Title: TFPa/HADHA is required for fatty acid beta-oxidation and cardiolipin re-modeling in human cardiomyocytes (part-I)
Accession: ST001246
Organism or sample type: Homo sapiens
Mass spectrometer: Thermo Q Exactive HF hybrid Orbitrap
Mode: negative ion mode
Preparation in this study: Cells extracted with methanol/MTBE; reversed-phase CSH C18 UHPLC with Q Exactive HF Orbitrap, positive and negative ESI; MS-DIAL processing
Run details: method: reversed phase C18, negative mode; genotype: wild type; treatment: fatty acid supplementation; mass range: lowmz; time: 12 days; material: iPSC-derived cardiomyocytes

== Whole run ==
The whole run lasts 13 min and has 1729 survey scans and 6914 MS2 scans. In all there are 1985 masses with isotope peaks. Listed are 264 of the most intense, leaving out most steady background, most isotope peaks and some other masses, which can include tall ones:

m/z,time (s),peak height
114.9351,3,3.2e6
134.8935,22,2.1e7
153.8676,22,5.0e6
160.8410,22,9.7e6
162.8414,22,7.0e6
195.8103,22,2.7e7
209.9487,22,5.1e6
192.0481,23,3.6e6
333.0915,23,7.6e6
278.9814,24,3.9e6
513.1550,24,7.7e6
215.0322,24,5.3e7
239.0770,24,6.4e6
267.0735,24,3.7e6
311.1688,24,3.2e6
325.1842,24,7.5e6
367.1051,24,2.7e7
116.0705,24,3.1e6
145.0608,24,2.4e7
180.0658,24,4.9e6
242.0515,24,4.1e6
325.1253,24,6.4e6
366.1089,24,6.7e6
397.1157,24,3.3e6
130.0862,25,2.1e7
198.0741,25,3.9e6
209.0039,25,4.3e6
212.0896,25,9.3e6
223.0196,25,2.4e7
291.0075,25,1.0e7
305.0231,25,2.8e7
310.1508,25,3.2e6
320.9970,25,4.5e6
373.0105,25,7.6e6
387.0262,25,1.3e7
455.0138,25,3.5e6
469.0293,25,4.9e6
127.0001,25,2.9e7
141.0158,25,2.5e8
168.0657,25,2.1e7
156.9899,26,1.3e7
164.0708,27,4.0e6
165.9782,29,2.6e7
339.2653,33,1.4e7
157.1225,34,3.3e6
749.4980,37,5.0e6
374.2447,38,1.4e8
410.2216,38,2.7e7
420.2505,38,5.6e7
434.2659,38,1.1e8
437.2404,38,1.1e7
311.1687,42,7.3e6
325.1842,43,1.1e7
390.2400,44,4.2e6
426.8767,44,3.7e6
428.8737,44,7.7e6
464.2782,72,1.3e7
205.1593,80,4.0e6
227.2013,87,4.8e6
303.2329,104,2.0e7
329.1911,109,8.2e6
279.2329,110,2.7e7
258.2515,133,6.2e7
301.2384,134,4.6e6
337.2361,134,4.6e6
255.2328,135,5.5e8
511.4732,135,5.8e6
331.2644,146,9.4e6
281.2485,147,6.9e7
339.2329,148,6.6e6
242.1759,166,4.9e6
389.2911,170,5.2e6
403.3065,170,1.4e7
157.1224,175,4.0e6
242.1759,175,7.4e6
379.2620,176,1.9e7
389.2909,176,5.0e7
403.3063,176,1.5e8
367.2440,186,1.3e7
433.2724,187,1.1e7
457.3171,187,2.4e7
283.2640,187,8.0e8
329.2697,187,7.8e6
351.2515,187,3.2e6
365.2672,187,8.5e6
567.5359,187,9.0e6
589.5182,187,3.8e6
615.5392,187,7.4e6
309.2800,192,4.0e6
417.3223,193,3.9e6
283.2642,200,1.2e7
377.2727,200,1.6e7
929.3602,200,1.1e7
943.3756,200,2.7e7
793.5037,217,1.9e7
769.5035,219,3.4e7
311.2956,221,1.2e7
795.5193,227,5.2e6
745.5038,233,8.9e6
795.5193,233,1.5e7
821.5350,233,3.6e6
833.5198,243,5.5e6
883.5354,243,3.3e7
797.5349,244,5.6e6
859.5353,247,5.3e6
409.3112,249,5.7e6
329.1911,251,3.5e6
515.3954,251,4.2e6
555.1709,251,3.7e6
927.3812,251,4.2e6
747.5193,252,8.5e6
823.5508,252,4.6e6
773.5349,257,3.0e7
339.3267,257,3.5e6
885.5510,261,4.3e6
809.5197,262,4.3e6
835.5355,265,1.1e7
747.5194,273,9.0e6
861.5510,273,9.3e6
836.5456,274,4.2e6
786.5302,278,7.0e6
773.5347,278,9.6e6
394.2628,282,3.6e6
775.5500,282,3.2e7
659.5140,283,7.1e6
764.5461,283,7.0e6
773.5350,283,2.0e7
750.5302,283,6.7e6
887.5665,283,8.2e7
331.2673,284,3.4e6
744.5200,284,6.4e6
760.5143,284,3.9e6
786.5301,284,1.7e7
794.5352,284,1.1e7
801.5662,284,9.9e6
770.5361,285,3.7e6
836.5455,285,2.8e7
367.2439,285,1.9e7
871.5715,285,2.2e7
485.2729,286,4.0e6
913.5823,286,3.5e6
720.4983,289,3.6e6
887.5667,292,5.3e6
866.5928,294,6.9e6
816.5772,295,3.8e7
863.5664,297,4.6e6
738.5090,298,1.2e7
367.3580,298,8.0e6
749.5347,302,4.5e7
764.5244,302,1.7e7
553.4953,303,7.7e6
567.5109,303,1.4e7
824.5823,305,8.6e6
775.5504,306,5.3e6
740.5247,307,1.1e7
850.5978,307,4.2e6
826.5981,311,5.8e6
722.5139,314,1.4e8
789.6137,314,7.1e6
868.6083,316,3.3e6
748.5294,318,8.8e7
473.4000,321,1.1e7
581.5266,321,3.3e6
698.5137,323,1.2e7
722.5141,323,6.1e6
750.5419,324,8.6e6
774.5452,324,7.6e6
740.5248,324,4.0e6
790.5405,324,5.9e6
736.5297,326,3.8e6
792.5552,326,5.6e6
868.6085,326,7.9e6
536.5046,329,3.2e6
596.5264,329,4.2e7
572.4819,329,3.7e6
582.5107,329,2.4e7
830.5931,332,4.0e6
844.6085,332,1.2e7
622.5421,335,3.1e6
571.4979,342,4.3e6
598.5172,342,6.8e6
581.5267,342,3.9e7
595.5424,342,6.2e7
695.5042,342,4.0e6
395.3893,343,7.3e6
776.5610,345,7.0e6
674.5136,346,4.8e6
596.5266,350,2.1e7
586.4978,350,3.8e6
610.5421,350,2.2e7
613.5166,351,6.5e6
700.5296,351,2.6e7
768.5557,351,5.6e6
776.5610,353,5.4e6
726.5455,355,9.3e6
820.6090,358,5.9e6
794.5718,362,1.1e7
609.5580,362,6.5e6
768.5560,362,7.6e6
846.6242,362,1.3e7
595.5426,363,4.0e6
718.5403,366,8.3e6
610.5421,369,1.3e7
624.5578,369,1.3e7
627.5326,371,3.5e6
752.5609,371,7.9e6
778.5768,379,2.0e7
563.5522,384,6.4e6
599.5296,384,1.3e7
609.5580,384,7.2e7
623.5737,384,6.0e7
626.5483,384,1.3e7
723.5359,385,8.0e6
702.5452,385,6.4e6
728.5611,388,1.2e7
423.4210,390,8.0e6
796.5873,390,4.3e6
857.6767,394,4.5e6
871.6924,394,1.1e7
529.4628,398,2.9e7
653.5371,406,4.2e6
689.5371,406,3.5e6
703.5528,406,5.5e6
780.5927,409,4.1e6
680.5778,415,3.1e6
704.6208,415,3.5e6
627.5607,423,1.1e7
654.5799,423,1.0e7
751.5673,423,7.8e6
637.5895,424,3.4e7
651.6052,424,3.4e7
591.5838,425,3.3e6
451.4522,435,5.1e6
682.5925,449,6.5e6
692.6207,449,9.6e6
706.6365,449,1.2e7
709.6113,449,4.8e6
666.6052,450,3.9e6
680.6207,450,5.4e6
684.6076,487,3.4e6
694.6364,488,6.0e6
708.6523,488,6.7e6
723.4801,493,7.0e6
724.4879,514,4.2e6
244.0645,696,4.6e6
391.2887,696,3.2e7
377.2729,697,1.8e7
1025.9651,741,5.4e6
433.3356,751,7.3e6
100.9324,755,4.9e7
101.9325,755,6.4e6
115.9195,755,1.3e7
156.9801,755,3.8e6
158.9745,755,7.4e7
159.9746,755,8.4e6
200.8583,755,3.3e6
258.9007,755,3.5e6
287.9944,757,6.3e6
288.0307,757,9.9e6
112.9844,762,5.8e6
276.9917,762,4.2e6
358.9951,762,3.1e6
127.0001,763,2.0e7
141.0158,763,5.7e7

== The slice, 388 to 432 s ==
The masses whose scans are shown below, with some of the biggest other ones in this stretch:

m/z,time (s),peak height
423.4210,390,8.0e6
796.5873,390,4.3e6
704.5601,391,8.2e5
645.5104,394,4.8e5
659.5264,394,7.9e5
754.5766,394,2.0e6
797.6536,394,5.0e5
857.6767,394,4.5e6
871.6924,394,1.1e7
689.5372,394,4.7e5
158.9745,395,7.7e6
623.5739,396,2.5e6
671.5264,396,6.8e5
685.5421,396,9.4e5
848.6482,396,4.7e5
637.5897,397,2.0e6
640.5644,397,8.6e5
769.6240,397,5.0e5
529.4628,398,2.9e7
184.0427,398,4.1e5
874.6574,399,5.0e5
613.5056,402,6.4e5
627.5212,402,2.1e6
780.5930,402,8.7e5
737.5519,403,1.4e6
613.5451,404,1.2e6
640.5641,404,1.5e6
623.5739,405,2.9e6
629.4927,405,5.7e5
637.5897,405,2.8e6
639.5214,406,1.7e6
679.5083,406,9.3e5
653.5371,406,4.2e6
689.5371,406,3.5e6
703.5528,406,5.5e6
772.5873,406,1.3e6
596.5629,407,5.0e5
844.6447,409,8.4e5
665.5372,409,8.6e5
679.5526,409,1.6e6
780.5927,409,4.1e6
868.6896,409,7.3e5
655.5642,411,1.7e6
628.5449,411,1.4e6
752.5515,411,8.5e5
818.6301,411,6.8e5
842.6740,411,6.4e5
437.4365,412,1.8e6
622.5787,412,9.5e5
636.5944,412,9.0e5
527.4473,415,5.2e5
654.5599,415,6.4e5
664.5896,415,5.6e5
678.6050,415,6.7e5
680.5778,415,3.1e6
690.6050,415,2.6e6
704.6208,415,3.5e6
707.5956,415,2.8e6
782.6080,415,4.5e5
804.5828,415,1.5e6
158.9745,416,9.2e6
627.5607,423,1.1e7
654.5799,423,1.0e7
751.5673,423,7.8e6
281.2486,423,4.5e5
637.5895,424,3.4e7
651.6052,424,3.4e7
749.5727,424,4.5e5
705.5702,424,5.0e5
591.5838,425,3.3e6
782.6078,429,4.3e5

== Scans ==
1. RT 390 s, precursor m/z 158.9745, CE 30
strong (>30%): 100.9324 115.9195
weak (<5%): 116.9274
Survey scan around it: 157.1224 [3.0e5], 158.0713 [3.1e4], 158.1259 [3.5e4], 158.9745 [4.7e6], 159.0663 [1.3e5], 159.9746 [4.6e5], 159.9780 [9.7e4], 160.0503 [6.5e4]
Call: Likely inorganic or metal-containing ion.

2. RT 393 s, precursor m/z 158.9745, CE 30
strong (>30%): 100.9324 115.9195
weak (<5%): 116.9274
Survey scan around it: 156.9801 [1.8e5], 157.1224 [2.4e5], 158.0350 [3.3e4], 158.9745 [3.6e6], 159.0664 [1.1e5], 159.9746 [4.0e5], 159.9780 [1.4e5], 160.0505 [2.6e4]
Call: Likely inorganic or metal-containing ion.

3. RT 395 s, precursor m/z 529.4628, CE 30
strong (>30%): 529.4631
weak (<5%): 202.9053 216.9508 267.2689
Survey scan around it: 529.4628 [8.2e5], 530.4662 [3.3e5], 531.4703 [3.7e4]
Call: Ion formula C35H61O3-; adduct and structure open. This scan alone may not settle the call.

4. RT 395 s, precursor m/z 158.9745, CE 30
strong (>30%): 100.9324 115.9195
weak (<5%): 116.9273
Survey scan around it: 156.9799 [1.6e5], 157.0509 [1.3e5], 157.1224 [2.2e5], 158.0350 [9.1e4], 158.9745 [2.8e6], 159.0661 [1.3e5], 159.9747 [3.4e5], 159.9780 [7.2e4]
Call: Likely inorganic or metal-containing ion.

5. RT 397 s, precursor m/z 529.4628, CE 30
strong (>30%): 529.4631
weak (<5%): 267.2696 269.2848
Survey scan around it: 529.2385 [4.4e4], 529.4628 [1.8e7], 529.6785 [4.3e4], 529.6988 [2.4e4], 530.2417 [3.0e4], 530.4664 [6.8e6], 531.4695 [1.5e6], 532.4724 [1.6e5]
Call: Ion formula C35H61O3-; adduct and structure open. Likely class: Fatty Acyls.
Assigned peaks: 529.4631 = precursor; 269.2848 = C18H37O-; 267.2696 = C18H35O-

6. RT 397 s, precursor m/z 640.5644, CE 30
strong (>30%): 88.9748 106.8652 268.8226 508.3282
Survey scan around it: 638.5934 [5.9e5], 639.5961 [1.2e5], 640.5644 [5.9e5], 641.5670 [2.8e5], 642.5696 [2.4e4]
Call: Likely inorganic or metal-containing ion.

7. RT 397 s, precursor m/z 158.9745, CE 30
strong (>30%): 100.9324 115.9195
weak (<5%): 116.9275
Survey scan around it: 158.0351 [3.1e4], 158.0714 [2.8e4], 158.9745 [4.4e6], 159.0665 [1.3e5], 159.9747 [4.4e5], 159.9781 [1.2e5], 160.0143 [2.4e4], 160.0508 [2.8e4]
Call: Likely inorganic or metal-containing ion.

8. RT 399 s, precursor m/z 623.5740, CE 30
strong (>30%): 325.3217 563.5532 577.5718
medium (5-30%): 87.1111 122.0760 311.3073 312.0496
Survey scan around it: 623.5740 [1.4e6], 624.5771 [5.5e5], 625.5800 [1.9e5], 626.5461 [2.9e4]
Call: Ion formula C38H75N2O4-; adduct and structure open. This scan alone may not settle the call.
Assigned peaks: 563.5532 = C36H71N2O2-; 325.3217 = C20H41N2O-; 311.3073 = C19H39N2O-

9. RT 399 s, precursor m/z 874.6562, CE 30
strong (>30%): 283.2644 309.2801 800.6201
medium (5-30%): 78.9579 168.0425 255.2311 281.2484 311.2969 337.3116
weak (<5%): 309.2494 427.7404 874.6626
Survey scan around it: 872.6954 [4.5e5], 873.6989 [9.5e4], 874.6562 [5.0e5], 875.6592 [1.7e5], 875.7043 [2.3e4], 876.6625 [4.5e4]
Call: The fragments point to phosphatidylcholine: PC 18:0_20:1, C46H90NO8P, [M+CH3COO]-.
Assigned peaks: 874.6626 = precursor; 337.3116 = C22H41O2-; 309.2801 = C20H37O2-; 283.2644 = C18H35O2-; 281.2484 = C18H33O2-; 168.0425 = C4H11NO4P-

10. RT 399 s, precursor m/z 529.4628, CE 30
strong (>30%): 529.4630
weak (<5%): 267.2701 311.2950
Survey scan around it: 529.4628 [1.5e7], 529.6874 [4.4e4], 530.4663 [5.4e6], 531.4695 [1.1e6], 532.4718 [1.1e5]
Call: Likely Irganox 1076, CCCCCCCCCCCCCCCCCCOC(=O)CCc1cc(C(C)(C)C)c(O)c(C(C)(C)C)c1 or a close isomer (C35H62O3, [M-H]-). Likely class: Fatty Acyls.
Structure candidates for C35H62O3 [M-H]-, most likely first: Irganox 1076, CCCCCCCCCCCCCCCCCCOC(=O)CCc1cc(C(C)(C)C)c(O)c(C(C)(C)C)c1 (33%); octadecyl 3-(2,3-ditert-butyl-4-hydroxyphenyl)propanoate, CCCCCCCCCCCCCCCCCCOC(=O)CCc1ccc(O)c(C(C)(C)C)c1C(C)(C)C (7%); octadecyl 3-(2,6-ditert-butyl-4-hydroxyphenyl)propanoate, CCCCCCCCCCCCCCCCCCOC(=O)CCc1c(C(C)(C)C)cc(O)cc1C(C)(C)C (6%); CCCCCCCCCCCC(CCCCCC)OC(=O)CCc1cc(C(C)(C)C)c(O)c(C(C)(C)C)c1 (4%); octadecyl 3-(2,5-ditert-butyl-4-hydroxyphenyl)propanoate, CCCCCCCCCCCCCCCCCCOC(=O)CCc1cc(C(C)(C)C)c(O)cc1C(C)(C)C (3%); not listed (47%)
Assigned peaks: 529.4630 = precursor; 311.2950 = C20H39O2-; 267.2701 = C18H35O-

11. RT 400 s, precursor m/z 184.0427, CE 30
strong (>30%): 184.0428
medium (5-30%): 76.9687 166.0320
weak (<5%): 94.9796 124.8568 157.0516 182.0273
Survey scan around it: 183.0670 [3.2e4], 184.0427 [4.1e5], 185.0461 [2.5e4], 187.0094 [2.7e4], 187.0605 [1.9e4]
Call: Mass differences fit H2O to 166.0320. No formula scored well. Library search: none.

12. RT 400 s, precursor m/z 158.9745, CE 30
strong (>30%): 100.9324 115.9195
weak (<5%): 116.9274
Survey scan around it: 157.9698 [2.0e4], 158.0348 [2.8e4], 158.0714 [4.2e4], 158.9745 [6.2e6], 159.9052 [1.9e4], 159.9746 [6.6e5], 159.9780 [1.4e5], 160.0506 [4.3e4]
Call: Likely inorganic or metal-containing ion.

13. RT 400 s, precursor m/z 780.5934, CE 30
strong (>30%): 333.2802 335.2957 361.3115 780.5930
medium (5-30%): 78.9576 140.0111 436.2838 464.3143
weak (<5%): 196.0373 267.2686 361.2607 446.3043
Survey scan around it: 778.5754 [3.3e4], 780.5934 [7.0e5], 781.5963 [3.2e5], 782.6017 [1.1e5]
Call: A weak lead: PE O-40:4, C45H84NO7P, [M-H]-.
Assigned peaks: 780.5930 = precursor; 464.3143 = C23H47NO6P-; 436.2838 = C21H43NO6P-; 361.3115 = C24H41O2-; 335.2957 = C22H39O2-; 333.2802 = C22H37O2-; 140.0111 = C2H7NO4P-

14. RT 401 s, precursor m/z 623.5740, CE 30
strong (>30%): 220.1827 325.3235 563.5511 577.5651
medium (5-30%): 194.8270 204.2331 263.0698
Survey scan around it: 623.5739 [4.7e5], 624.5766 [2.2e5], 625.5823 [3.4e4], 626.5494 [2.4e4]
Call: Ion formula C38H75N2O4-; adduct and structure open.

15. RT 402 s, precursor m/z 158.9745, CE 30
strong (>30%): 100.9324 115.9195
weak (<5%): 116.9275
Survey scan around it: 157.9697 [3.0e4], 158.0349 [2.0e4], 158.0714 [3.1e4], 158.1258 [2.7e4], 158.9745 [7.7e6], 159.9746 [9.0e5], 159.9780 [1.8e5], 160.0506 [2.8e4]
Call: Likely inorganic or metal-containing ion.

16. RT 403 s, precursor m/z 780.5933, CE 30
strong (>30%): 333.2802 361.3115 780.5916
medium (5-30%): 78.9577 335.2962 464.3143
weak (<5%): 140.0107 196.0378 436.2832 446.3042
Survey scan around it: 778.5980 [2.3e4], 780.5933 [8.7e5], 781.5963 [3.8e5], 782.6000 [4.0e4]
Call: A weak lead: PE O-40:4, C45H84NO7P, [M-H]-.
Assigned peaks: 780.5916 = precursor; 464.3143 = C23H47NO6P-; 361.3115 = C24H41O2-; 335.2962 = C22H39O2-; 333.2802 = C22H37O2-

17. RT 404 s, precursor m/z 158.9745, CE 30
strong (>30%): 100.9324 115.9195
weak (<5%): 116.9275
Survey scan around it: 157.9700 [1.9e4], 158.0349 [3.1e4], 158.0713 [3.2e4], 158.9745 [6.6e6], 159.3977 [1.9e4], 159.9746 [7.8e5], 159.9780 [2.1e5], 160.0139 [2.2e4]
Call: Likely inorganic or metal-containing ion.

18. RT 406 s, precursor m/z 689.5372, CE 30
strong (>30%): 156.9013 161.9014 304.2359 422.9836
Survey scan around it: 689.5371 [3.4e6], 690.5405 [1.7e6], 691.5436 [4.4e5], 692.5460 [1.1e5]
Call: Likely inorganic or metal-containing ion.

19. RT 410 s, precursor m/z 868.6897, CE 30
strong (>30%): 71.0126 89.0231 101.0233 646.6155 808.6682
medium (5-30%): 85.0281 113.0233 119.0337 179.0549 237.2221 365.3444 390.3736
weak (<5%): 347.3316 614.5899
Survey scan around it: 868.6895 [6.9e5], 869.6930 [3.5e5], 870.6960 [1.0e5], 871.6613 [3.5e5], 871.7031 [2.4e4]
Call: C50H94NO10-; most likely C48H91NO8 as [M+CH3COO]-. No structure assigned. Likely class: Sphingolipids.
Assigned peaks: 808.6682 = C48H90NO8-; 646.6155 = C42H80NO3-; 390.3736 = C26H48NO-; 347.3316 = C24H43O-; 237.2221 = C16H29O-

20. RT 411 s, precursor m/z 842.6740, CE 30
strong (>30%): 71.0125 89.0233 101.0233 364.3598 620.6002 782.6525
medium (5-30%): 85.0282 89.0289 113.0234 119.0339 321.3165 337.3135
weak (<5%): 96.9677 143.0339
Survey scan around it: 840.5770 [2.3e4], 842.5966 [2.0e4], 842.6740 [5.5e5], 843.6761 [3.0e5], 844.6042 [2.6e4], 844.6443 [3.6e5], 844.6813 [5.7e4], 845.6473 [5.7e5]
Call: C48H92NO10-; most likely C46H89NO8 as [M+CH3COO]-. No structure assigned. Likely class: Sphingolipids.
Assigned peaks: 782.6525 = C46H88NO8-; 620.6002 = C40H78NO3-; 321.3165 = C22H41O-; 119.0339 = C4H7O4-

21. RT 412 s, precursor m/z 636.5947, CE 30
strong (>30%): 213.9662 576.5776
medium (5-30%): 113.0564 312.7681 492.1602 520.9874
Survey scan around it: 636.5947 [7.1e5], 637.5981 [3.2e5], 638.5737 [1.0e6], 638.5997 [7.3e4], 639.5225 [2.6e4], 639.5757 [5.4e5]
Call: Tentative composition C40H78NO4-. Much of the strong signal is not assigned to this ion.

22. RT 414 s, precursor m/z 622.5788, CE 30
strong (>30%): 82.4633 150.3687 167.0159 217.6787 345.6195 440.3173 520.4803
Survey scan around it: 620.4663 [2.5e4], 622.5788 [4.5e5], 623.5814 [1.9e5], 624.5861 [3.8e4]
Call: Tentative composition C39H76NO4-. Much of the strong signal is not assigned to this ion.

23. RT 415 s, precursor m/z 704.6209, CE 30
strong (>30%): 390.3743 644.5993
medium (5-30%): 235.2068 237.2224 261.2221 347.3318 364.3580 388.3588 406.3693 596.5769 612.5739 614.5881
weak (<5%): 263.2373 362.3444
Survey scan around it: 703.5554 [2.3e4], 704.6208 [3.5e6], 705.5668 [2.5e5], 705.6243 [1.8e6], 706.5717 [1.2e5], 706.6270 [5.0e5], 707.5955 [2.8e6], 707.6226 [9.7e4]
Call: A weak lead: Cer 42:3;O2, C42H79NO3, [M+CH3COO]-.
Assigned peaks: 644.5993 = C42H78NO3-; 614.5881 = C41H76NO2-; 612.5739 = C41H74NO2-; 596.5769 = C41H74NO-; 406.3693 = C26H48NO2-; 390.3743 = C26H48NO-; 388.3588 = C26H46NO-; 364.3580 = C24H46NO-; 347.3318 = C24H43O-; 261.2221 = C18H29O-; 237.2224 = C16H29O-; 235.2068 = C16H27O-

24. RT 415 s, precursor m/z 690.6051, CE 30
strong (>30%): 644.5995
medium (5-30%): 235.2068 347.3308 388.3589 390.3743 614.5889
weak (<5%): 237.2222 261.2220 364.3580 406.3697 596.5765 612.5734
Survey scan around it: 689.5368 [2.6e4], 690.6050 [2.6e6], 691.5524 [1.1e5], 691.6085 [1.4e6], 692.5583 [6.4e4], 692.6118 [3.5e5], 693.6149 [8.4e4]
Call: Elutes with scan 23, and together they fit one molecule, C42H79NO3, as [M+CH3COO]- there and [M+HCOO]- here. So this ion is probably C43H80NO5-.
Assigned peaks: 644.5995 = C42H78NO3-; 614.5889 = C41H76NO2-; 390.3743 = C26H48NO-; 388.3589 = C26H46NO-; 347.3308 = C24H43O-; 235.2068 = C16H27O-

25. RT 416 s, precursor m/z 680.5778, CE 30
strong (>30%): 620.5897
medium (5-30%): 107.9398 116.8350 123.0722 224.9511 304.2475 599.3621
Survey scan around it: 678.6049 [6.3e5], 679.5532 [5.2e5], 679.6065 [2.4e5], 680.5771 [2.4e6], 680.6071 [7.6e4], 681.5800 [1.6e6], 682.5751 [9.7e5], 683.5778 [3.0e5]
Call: Comes out with scan 23, and together they fit one molecule, C42H79NO3, as [M+CH3COO]- there and [M+Cl]- here. From this scan alone: Likely inorganic or metal-containing ion.

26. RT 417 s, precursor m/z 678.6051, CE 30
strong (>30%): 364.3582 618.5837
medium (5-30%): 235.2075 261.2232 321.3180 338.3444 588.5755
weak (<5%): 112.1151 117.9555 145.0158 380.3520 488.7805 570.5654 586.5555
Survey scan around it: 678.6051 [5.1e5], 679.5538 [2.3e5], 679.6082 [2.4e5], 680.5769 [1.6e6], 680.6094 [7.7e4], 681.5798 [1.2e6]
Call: A weak lead: Cer 40:2;O2, C40H77NO3, [M+CH3COO]-.
Assigned peaks: 618.5837 = C40H76NO3-; 364.3582 = C24H46NO-; 261.2232 = C18H29O-; 235.2075 = C16H27O-

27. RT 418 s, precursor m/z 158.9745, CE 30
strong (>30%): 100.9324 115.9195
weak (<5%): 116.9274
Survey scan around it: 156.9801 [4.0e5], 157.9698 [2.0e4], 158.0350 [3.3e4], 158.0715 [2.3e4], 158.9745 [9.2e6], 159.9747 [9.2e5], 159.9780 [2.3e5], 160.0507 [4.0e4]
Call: Likely inorganic or metal-containing ion.

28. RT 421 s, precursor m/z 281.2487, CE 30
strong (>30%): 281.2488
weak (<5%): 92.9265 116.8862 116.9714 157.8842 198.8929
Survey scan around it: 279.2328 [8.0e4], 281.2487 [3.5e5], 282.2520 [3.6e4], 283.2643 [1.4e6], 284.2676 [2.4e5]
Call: Likely inorganic or metal-containing ion. This scan alone may not settle the call.

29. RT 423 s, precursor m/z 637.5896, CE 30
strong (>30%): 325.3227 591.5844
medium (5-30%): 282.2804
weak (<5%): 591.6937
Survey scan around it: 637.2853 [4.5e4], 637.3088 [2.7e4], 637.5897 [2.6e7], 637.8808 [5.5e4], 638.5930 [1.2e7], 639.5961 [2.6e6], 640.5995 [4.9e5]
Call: Ion formula C39H77N2O4-; adduct and structure open.
Assigned peaks: 591.5844 = C38H75N2O2-; 325.3227 = C20H41N2O-; 282.2804 = C18H36NO-

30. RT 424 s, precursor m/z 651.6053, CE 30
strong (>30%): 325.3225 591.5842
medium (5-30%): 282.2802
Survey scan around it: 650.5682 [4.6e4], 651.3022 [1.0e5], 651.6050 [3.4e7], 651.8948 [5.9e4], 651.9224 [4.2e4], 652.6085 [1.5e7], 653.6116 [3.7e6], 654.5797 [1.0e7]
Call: Appears at about the same time as scan 29, and the two masses fit one molecule, C38H76N2O2, as [M+HCOO]- there and [M+CH3COO]- here. So this ion is probably C40H79N2O4-.
Structure candidates for C38H76N2O2 [M+CH3COO]-, most likely first: CCCCCCCCCCCCCCCCCC(=O)NCCNC(=O)CCCCCCCCCCCCCCCCC (46%); CCCCCCCCCCCCCCCC(C)C(=O)NCCNC(=O)C(C)CCCCCCCCCCCCCCC (4%); not listed (50%)
Assigned peaks: 591.5842 = C38H75N2O2-; 325.3225 = C20H41N2O-; 282.2802 = C18H36NO-

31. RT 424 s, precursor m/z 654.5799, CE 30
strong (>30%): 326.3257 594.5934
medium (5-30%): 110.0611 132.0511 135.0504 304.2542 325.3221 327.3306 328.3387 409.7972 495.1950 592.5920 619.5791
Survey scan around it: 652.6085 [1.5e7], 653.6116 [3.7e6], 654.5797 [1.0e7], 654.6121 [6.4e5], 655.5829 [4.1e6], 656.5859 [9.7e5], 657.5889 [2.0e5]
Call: Comes out with scan 30, and together they fit one molecule, C38H76N2O2, as [M+CH3COO]- there and [M+NO3]- here. Without that clue: Likely inorganic or metal-containing ion. This scan alone may not settle the call.

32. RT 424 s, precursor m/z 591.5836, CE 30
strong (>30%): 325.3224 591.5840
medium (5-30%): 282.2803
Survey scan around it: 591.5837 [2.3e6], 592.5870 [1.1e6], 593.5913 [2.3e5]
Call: Appears at about the same time as scan 30, and together they fit one molecule, C38H76N2O2, as [M+CH3COO]- there and [M-H]- here. So this ion is probably C38H75N2O2-.
Assigned peaks: 591.5840 = precursor; 325.3224 = C20H41N2O-; 282.2803 = C18H36NO-

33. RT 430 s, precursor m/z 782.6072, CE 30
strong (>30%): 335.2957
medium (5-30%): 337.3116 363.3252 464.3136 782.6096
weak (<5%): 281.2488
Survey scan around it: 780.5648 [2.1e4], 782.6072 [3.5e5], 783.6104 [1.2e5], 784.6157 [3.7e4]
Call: C45H85NO7P-; most likely C45H86NO7P as [M-H]-. No structure assigned.
Assigned peaks: 782.6096 = precursor; 464.3136 = C23H47NO6P-; 337.3116 = C22H41O2-; 335.2957 = C22H39O2-

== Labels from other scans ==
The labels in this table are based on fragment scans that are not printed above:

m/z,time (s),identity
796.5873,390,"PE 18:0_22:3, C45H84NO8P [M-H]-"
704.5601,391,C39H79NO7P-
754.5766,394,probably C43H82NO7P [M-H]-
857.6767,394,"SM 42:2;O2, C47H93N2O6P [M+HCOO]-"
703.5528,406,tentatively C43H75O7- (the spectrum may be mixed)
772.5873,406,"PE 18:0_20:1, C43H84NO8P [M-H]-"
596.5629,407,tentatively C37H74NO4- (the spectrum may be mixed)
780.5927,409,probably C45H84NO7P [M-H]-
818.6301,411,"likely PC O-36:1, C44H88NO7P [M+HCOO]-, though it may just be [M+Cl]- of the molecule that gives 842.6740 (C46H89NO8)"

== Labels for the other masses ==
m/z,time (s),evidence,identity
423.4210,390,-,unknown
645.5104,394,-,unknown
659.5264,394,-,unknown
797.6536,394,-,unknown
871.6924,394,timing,probably [M+CH3COO]- of the molecule that gives 857.6767 (SM 42:2;O2)
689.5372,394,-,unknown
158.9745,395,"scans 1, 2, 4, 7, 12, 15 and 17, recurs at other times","probably an inorganic or metal-containing ion (perhaps background, or a peak's tail)"
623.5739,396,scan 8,"probably C38H75N2O4-, which with 637.5897 and 640.5644 fits [M+HCOO]- of C37H74N2O2"
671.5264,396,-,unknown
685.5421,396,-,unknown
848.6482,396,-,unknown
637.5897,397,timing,probably [M+CH3COO]- of the molecule that gives 623.5739 (C37H74N2O2)
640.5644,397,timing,probably [M+NO3]- of the molecule that gives 623.5739 (C37H74N2O2)
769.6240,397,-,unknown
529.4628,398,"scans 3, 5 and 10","likely Irganox 1076 or an isomer, C35H62O3 [M-H]-, usually a lab contaminant"
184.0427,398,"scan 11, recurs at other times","unknown (perhaps background, or a peak's tail)"
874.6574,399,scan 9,"PC 18:0_20:1, C46H90NO8P [M+CH3COO]-"
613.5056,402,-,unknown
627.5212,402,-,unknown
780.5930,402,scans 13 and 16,"tentatively PE O-40:4, C45H84NO7P [M-H]-"
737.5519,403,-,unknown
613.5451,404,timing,probably [M+Cl]- of the molecule that gives 623.5739 (C37H74N2O2)
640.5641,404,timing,probably [M+NO3]- of the molecule that gives 623.5739 (C37H74N2O2)
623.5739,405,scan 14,"probably C38H75N2O4-, which with 637.5897, 613.5451 and 640.5641 fits [M+HCOO]- of C37H74N2O2"
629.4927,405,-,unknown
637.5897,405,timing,probably [M+CH3COO]- of the molecule that gives 623.5739 (C37H74N2O2)
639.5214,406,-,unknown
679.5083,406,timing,probably [M+Cl]- of the molecule that gives 703.5528 (tentatively C41H72O5)
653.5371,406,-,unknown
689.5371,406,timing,probably [M+HCOO]- of the molecule that gives 703.5528 (tentatively C41H72O5)
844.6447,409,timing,probably [M+Cl]- of the molecule that gives 868.6896 (C48H91NO8)
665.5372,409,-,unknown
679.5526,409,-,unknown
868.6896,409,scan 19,probably C48H91NO8 [M+CH3COO]-
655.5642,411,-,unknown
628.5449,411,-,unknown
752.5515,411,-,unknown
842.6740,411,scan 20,probably C46H89NO8 [M+CH3COO]-
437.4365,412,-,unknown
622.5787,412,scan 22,tentatively C39H76NO4- (the spectrum may be mixed)
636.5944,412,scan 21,tentatively C40H78NO4- (the spectrum may be mixed)
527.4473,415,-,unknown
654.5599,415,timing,probably [M+Cl]- of the molecule that gives 678.6050 (tentatively Cer 40:2;O2)
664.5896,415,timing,probably [M+HCOO]- of the molecule that gives 678.6050 (tentatively Cer 40:2;O2)
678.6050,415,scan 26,"tentatively Cer 40:2;O2, C40H77NO3 [M+CH3COO]-"
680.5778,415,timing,probably [M+Cl]- of the molecule that gives 704.6208 (tentatively Cer 42:3;O2)
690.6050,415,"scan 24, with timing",probably [M+HCOO]- of the molecule that gives 704.6208 (tentatively Cer 42:3;O2)
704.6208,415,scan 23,"tentatively Cer 42:3;O2, C42H79NO3 [M+CH3COO]-"
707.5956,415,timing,probably [M+NO3]- of the molecule that gives 704.6208 (tentatively Cer 42:3;O2)
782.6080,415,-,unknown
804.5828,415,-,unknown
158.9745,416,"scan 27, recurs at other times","probably an inorganic or metal-containing ion (perhaps background, or a peak's tail)"
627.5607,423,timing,probably [M+Cl]- of the molecule that gives 651.6052 (C38H76N2O2)
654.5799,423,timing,probably [M+NO3]- of the molecule that gives 651.6052 (C38H76N2O2)
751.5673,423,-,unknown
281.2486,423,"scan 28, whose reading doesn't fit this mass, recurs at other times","unknown (perhaps background, or a peak's tail)"
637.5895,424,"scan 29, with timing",probably [M+HCOO]- of the molecule that gives 651.6052 (C38H76N2O2)
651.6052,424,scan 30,probably C38H76N2O2 [M+CH3COO]-
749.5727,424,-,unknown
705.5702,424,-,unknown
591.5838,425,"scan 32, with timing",probably [M-H]- of the molecule that gives 651.6052 (C38H76N2O2)
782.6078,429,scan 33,probably C45H86NO7P [M-H]-

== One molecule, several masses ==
- At 394 s, 2 masses probably come from one molecule, SM 42:2;O2 (C47H93N2O6P): 857.6767 [M+HCOO]- and 871.6924 [M+CH3COO]-.
- At 396 s, 3 masses probably come from one molecule, C37H74N2O2: 623.5739 [M+HCOO]-, 637.5897 [M+CH3COO]- and 640.5644 [M+NO3]-.
- At 405 s, 4 masses probably come from one molecule, C37H74N2O2: 623.5739 [M+HCOO]-, 637.5897 [M+CH3COO]-, 613.5451 [M+Cl]- and 640.5641 [M+NO3]-.
- At 406 s, 3 masses probably come from one molecule, C41H72O5: 703.5528 [M+CH3COO]-, 689.5371 [M+HCOO]- and 679.5083 [M+Cl]-.
- At 409 s, 2 masses probably come from one molecule, C48H91NO8: 868.6896 [M+CH3COO]- and 844.6447 [M+Cl]-.
- At 415 s, 4 masses probably come from one molecule, tentatively Cer 42:3;O2 (C42H79NO3): 704.6208 [M+CH3COO]-, 690.6050 [M+HCOO]-, 680.5778 [M+Cl]- and 707.5956 [M+NO3]-.
- At 415 s, 3 masses probably come from one molecule, tentatively Cer 40:2;O2 (C40H77NO3): 678.6050 [M+CH3COO]-, 664.5896 [M+HCOO]- and 654.5599 [M+Cl]-.
- At 424 s, 5 masses probably come from one molecule, C38H76N2O2: 651.6052 [M+CH3COO]-, 591.5838 [M-H]-, 637.5895 [M+HCOO]-, 627.5607 [M+Cl]- and 654.5799 [M+NO3]-.